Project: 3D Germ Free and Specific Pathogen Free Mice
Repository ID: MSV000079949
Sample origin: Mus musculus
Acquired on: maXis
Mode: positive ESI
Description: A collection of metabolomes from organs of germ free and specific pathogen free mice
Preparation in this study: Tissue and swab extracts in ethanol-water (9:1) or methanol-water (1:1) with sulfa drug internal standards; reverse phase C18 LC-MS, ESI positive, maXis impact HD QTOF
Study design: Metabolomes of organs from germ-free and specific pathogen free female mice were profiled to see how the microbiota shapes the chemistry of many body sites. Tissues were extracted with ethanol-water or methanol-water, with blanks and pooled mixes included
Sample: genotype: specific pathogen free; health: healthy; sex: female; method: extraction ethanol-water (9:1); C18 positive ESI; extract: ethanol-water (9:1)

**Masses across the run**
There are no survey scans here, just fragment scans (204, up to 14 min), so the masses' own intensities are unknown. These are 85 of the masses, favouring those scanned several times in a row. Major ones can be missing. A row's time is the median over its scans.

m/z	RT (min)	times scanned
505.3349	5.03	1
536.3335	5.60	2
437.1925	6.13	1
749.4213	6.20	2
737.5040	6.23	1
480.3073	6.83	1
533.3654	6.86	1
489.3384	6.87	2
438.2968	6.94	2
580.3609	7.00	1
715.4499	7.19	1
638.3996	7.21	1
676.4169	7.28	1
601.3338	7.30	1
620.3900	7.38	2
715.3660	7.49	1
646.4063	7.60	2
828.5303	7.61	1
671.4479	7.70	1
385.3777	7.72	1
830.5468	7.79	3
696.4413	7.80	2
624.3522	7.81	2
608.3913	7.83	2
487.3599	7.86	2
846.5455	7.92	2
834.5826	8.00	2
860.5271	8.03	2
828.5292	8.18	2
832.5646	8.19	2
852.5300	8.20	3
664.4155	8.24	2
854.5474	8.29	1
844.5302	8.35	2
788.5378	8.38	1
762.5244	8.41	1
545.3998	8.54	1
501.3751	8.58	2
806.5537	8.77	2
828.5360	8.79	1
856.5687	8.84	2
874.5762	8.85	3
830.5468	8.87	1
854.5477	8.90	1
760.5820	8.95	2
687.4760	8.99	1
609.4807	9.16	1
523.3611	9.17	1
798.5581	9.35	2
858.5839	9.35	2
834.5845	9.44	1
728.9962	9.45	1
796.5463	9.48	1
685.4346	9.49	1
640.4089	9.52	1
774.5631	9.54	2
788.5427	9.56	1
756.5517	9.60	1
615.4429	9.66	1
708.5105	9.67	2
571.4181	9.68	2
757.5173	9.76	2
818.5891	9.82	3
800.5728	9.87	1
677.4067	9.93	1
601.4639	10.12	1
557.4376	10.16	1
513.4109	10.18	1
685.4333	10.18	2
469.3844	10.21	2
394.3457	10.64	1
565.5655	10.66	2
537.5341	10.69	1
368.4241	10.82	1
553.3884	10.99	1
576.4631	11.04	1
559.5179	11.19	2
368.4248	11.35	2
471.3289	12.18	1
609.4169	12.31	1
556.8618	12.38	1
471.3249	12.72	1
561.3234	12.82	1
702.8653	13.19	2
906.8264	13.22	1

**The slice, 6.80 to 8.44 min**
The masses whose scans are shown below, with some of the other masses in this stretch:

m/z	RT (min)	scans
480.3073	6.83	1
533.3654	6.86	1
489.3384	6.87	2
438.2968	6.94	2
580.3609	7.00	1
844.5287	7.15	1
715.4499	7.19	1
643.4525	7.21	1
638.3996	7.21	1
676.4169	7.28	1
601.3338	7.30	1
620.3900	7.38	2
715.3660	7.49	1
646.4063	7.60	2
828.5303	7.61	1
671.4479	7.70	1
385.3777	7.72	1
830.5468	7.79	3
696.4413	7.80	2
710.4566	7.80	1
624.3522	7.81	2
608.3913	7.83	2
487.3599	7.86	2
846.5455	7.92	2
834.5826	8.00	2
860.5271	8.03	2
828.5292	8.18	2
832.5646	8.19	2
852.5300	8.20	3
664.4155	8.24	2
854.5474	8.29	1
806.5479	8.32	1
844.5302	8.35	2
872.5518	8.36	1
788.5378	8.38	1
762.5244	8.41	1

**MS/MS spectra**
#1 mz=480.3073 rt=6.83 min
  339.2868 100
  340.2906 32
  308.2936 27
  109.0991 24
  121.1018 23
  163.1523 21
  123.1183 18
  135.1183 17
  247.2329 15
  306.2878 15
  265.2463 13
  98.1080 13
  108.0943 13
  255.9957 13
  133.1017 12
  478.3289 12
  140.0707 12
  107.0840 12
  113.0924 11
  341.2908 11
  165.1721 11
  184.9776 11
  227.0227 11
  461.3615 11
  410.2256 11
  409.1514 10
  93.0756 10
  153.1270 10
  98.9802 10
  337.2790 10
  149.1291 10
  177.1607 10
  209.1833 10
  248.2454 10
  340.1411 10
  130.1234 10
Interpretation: Lipid: LPE 18:1 (C23H46NO7P, [M+H]+).
Assigned peaks: m/z 121.1018 C9H13+; m/z 130.1234 C7H16NO+; m/z 133.1017 C10H13+; m/z 140.0707 C7H10NO2+; m/z 153.1270 C10H17O+; m/z 308.2936 C20H38NO+ loss of C3H9O6P

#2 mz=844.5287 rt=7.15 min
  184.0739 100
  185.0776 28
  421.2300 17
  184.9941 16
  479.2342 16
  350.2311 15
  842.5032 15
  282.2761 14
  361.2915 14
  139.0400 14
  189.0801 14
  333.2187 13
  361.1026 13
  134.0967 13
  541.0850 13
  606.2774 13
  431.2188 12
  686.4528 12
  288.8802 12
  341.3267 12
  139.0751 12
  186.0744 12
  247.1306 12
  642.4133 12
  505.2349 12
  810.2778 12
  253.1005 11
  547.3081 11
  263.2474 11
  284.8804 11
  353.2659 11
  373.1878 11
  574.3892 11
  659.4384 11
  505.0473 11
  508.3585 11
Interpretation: By mass alone: 134.0967 C9H12N+.

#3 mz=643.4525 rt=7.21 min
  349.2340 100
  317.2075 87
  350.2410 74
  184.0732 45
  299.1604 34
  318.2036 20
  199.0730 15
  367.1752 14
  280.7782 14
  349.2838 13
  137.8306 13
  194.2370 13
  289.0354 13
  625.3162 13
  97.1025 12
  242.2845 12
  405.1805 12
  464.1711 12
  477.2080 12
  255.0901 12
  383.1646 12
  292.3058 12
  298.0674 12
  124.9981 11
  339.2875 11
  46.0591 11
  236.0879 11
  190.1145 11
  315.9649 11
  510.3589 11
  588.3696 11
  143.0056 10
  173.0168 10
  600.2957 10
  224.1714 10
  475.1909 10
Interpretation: Tentative formulas, best first: C34H63N2O9+ 0.14.

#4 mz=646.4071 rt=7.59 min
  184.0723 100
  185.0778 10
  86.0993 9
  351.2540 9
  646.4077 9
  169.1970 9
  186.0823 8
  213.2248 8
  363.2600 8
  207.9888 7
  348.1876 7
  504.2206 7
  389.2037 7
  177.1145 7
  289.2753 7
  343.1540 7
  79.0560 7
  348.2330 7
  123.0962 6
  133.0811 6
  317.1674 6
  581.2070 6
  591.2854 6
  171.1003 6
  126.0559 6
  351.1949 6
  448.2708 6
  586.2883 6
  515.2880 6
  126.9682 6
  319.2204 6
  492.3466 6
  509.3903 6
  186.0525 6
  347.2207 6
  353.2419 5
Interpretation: Probably PS 27:1, C33H62NO10P, as [M+H-H2O]+. This scan alone may not settle the call. Estimated probability 0.70.
Assigned peaks: m/z 126.0559 C6H8NO2+; m/z 186.0525 C4H13NO5P+; m/z 289.2753 C17H37O3+; m/z 343.1540 C20H23O5+; m/z 347.2207 C21H31O4+; m/z 348.2330 C24H30NO+; m/z 351.2540 C21H35O4+; m/z 646.4077 precursor

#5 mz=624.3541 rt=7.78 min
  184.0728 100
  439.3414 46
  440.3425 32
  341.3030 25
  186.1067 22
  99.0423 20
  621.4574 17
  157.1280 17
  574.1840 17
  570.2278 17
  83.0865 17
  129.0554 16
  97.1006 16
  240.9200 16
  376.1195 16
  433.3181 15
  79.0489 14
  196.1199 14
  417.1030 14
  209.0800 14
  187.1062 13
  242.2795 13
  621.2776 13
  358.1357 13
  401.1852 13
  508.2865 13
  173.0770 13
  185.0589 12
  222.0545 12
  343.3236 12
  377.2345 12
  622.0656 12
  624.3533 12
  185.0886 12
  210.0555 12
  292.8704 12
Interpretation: By mass alone: 129.0554 C6H9O3+, 97.1006 C7H13+, 83.0865 C6H11+.

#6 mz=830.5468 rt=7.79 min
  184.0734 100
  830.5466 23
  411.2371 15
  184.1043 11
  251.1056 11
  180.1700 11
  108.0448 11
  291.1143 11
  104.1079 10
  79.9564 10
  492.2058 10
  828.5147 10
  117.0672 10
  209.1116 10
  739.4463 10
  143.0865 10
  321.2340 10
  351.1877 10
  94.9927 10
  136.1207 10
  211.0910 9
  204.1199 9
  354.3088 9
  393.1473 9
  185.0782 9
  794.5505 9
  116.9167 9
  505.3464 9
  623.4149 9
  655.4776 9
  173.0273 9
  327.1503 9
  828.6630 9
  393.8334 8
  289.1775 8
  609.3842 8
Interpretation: Tentative composition C42H82NNaO11P+. This ion alone may not settle the call. Estimated probability 0.65.
Assigned peaks: m/z 104.1079 C5H14NO+; m/z 108.0448 C6H6NO+; m/z 143.0865 C11H11+; m/z 289.1775 C16H26NaO3+; m/z 830.5466 precursor

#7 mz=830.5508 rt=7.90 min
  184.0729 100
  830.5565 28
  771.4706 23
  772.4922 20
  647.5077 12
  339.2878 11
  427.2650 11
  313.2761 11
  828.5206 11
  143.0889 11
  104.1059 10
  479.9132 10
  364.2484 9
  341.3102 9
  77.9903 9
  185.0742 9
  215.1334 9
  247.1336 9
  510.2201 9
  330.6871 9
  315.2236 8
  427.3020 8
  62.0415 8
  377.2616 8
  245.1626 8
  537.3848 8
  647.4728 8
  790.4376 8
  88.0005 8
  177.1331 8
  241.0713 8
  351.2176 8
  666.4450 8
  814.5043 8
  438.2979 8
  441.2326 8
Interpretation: [M+H-H2O]+ of C44H82NO12P; a weak lead is CCCCCCCCCCCCCCCC(=O)OCC(COP(=O)([O-])OCC[N+](C)(C)C)OC(=O)CCCC=CCC1C(O)CC(O)OC1C=CC(O)CCCCC or something close to it. Estimated probability 0.57.
Assigned peaks: m/z 241.0713 C11H13O6+; m/z 247.1336 C15H19O3+; m/z 313.2761 C22H35N+•; m/z 339.2878 C21H39O3+; m/z 351.2176 C20H31O5+; m/z 364.2484 C21H34NO4+; m/z 427.2650 C30H35O2+; m/z 427.3020 C31H39O+; m/z 772.4922 C41H73O11P+•; m/z 830.5565 precursor

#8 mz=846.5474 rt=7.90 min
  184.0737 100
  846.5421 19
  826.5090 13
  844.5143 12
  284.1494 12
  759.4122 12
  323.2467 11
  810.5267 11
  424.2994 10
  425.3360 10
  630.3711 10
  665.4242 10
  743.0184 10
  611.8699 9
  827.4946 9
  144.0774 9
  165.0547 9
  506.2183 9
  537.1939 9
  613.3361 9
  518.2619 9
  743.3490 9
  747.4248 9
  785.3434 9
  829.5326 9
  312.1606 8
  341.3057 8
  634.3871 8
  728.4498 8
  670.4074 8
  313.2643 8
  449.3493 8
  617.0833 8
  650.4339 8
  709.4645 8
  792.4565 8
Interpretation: Tentative composition C44H81NO12P+. Estimated probability 0.57.
Assigned peaks: m/z 165.0547 C9H9O3+; m/z 284.1494 C14H22NO5+; m/z 312.1606 C19H22NO3+; m/z 323.2467 C19H33NO3+•; m/z 341.3057 C21H41O3+; m/z 449.3493 C24H49O7+; m/z 613.3361 C28H54O12P+; m/z 670.4074 C35H61NO9P+ loss of C9H20O3; m/z 728.4498 C38H67NO10P+ loss of C6H14O2; m/z 810.5267 C44H77NO10P+ loss of 2 H2O; m/z 846.5421 precursor

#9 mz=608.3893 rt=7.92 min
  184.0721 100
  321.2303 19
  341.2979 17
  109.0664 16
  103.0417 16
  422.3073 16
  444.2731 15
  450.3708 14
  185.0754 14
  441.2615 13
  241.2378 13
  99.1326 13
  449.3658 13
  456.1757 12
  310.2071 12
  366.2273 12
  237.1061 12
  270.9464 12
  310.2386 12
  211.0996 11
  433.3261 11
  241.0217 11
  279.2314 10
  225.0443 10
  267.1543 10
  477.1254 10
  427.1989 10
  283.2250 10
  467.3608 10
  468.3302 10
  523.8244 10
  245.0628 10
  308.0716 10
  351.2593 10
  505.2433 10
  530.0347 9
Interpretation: A weak lead: PC 22:1;O, C30H58NO9P, [M+H]+. This scan alone may not settle the call. Estimated probability 0.66.
Assigned peaks: m/z 103.0417 C7H5N+•; m/z 211.0996 C14H13NO+•; m/z 279.2314 C18H31O2+; m/z 283.2250 C17H31O3+; m/z 310.2386 C18H32NO3+; m/z 321.2303 C19H31NO3+•; m/z 441.2615 C20H42O8P+ loss of C10H17NO; m/z 444.2731 C19H43NO8P+ loss of C11H16O; m/z 450.3708 C24H53NO4P+ loss of C6H6O5; m/z 468.3302 C26H46NO6+

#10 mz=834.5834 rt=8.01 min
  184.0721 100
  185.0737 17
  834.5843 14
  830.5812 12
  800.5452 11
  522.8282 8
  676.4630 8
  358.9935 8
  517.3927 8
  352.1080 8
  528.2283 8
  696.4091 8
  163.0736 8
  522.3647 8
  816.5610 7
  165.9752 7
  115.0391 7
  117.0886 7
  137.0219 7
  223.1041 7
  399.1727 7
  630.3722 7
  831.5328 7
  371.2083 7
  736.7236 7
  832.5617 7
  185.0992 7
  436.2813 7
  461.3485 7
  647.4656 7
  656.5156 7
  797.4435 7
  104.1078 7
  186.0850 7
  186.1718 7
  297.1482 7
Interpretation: Tentative composition C44H85NO11P+. Estimated probability 0.54.
Assigned peaks: m/z 104.1078 C5H14NO+; m/z 115.0391 C5H7O3+; m/z 297.1482 C19H21O3+; m/z 352.1080 C20H19NO3P+; m/z 371.2083 C19H31O7+; m/z 436.2813 C21H43NO6P+; m/z 461.3485 C25H49O7+; m/z 647.4656 C35H68O8P+ loss of C9H17NO3; m/z 656.5156 C41H71NO3P+; m/z 800.5452 C43H79NO10P+; m/z 834.5843 precursor

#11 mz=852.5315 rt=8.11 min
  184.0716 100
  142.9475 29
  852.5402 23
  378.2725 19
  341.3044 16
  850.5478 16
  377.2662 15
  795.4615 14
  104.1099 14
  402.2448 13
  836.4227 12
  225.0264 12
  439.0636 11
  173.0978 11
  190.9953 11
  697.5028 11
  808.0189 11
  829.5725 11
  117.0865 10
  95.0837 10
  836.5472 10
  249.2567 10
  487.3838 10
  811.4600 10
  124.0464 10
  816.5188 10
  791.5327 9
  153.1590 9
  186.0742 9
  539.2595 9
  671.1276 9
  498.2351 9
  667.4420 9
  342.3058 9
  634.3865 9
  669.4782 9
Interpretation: Tentative composition C46H79NO11P+. This scan alone may not settle the call.

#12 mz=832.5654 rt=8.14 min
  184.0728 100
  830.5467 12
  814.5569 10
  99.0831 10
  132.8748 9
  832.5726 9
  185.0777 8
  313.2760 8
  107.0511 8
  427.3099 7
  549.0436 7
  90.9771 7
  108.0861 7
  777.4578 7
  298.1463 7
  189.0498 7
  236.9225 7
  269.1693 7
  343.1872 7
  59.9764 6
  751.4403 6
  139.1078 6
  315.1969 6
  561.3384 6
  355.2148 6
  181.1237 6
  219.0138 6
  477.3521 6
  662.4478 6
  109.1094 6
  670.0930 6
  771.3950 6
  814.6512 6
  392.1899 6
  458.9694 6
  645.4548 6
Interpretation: Tentative composition C44H83NO11P+. This scan alone may not settle the call. Estimated probability 0.73.
Assigned peaks: m/z 219.0138 C7H7O8+; m/z 315.1969 C20H27O3+; m/z 343.1872 C14H32O7P+; m/z 477.3521 C29H50O3P+; m/z 561.3384 C25H54O11P+; m/z 814.5569 C44H81NO10P+ loss of H2O; m/z 832.5726 precursor
Candidates for C44H82NO11P [M+H]+, with the chance of each: 0.13 p-isopgf2-pc, CCCCCCCCCCCCCCCC(=O)OCC(COP(=O)([O-])OCC[N+](C)(C)C)OC(=O)CCCC=CCC1C(O)CC(O)C1C=CC(O)CCCCC; 0.87 none of these

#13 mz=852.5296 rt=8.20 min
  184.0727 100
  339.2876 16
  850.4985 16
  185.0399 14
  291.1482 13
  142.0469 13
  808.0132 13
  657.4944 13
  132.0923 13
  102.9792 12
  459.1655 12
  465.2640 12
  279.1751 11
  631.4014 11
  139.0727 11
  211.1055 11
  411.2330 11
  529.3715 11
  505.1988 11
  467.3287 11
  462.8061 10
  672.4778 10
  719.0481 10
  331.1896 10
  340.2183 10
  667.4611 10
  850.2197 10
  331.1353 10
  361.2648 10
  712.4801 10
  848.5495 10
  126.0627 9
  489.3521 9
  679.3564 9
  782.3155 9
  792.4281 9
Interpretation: Tentative composition C44H80NNaO11P+. This ion alone may not settle the call. Estimated probability 0.59.
Assigned peaks: m/z 102.9792 C4NaO2+; m/z 139.0727 C6H12NaO2+; m/z 142.0469 C4H9NNaO3+; m/z 279.1751 C20H23O+; m/z 331.1353 C13H24NaO8+; m/z 679.3564 C34H57NaO10P+ loss of C10H23NO

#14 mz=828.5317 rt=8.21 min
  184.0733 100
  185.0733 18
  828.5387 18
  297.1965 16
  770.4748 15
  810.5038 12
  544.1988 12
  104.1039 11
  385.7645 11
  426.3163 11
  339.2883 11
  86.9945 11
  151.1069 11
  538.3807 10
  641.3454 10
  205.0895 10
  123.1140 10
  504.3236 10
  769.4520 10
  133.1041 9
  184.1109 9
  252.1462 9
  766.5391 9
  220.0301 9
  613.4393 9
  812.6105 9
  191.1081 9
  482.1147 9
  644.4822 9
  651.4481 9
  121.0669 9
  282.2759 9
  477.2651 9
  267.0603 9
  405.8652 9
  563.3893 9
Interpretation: Tentative composition C44H79NO11P+. This scan alone may not settle the call. Estimated probability 0.65.
Assigned peaks: m/z 184.1109 C13H14N+; m/z 205.0895 C15H11N+•; m/z 339.2883 C21H39O3+; m/z 426.3163 C31H40N+; m/z 504.3236 C29H47NO4P+; m/z 538.3807 C31H55O5P+•; m/z 563.3893 C33H56O5P+; m/z 641.3454 C33H54O10P+ loss of C11H25NO; m/z 766.5391 C43H77NO8P+ loss of CH2O3; m/z 770.4748 C41H71O11P+•; m/z 810.5038 C44H75O11P+•; m/z 828.5387 precursor
Candidates for C44H78NO11P [M+H]+, with the chance of each: 0.20 CCCCCC=CCC1C(=CC2OC2CCCC(=O)OC(COC(=O)CCCCCCCCCCCCCCC)COP(=O)([O-])OCC[N+](C)(C)C)C(=O)CC1O; 0.04 CCC=CCC(O)C=CC1C2CC(OO2)C1CC=CCCCC(=O)OC(COC(=O)CCCCCCCCCCCCCCC)COP(=O)([O-])OCC[N+](C)(C)C; 0.76 none of these

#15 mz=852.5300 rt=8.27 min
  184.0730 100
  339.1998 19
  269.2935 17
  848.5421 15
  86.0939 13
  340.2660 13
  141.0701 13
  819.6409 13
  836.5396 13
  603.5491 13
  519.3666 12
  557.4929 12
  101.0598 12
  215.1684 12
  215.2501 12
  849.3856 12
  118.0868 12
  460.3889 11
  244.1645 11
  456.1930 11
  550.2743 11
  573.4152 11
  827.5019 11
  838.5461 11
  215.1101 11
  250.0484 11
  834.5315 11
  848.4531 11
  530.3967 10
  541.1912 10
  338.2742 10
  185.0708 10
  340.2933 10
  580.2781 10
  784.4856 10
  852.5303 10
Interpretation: By mass alone: 141.0701 C11H9+, 118.0868 C5H12NO2+.

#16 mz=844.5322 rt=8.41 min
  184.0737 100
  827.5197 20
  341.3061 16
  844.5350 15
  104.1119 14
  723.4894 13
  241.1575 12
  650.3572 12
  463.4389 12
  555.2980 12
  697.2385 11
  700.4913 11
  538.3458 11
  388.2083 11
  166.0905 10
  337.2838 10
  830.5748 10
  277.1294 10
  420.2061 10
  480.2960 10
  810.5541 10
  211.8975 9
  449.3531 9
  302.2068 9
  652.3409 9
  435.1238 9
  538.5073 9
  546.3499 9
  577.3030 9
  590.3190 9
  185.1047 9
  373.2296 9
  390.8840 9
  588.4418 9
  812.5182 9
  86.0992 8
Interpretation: Tentative composition C44H79NO12P+. Estimated probability 0.57. Likely class: Glycerophospholipids.
Assigned peaks: m/z 277.1294 C12H21O7+; m/z 341.3061 C21H41O3+; m/z 480.2960 C26H42NO7+; m/z 555.2980 C28H46NO8P+•; m/z 588.4418 C32H63NO6P+; m/z 700.4913 C38H71NO8P+ loss of C6H8O4; m/z 844.5350 precursor

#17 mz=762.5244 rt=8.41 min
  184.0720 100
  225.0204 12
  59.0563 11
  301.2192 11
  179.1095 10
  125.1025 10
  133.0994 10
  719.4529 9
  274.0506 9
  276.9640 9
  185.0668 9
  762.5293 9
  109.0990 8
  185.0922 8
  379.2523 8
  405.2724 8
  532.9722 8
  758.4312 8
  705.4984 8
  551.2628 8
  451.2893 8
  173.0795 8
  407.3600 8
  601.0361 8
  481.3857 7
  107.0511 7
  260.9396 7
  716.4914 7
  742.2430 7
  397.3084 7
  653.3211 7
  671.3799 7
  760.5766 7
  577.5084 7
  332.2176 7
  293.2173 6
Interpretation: Tentative composition C40H77NO10P+. Estimated probability 0.69. Likely class: Glycerophospholipids.
Assigned peaks: m/z 481.3857 C29H53O5+; m/z 762.5293 precursor

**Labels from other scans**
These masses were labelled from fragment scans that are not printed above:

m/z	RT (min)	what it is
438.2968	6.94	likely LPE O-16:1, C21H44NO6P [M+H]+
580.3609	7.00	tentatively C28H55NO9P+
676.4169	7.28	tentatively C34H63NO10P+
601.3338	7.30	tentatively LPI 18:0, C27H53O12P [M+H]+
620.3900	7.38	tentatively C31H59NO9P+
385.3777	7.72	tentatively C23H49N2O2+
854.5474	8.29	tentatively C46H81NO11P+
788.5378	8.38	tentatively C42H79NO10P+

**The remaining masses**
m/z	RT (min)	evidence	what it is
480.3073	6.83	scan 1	LPE 18:1, C23H46NO7P [M+H]+
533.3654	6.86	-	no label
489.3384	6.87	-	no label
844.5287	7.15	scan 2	no label
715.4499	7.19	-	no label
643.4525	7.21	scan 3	no label
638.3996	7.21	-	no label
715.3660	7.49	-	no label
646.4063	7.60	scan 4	likely PS 27:1, C33H62NO10P [M+H-H2O]+
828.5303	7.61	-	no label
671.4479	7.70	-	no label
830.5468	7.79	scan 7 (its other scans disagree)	tentatively CCCCCCCCCCCCCCCC(=O)OCC(COP(=O)([O-])OCC[N+](C)(C)C)OC(=O)CCCC=CCC1C(O)CC(O)OC1C=CC(O)CCCCC or an isomer, C44H82NO12P [M+H-H2O]+
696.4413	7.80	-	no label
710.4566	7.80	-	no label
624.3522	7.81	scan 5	no label
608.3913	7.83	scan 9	tentatively PC 22:1;O, C30H58NO9P [M+H]+
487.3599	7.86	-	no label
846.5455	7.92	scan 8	tentatively C44H81NO12P+
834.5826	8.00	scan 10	tentatively C44H85NO11P+
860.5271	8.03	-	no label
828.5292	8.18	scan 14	tentatively C44H79NO11P+
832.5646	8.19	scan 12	tentatively C44H83NO11P+
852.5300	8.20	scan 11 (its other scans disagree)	tentatively C46H79NO11P+
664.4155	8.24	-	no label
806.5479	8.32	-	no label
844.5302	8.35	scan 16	tentatively C44H79NO12P+
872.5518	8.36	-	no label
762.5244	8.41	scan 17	tentatively C40H77NO10P+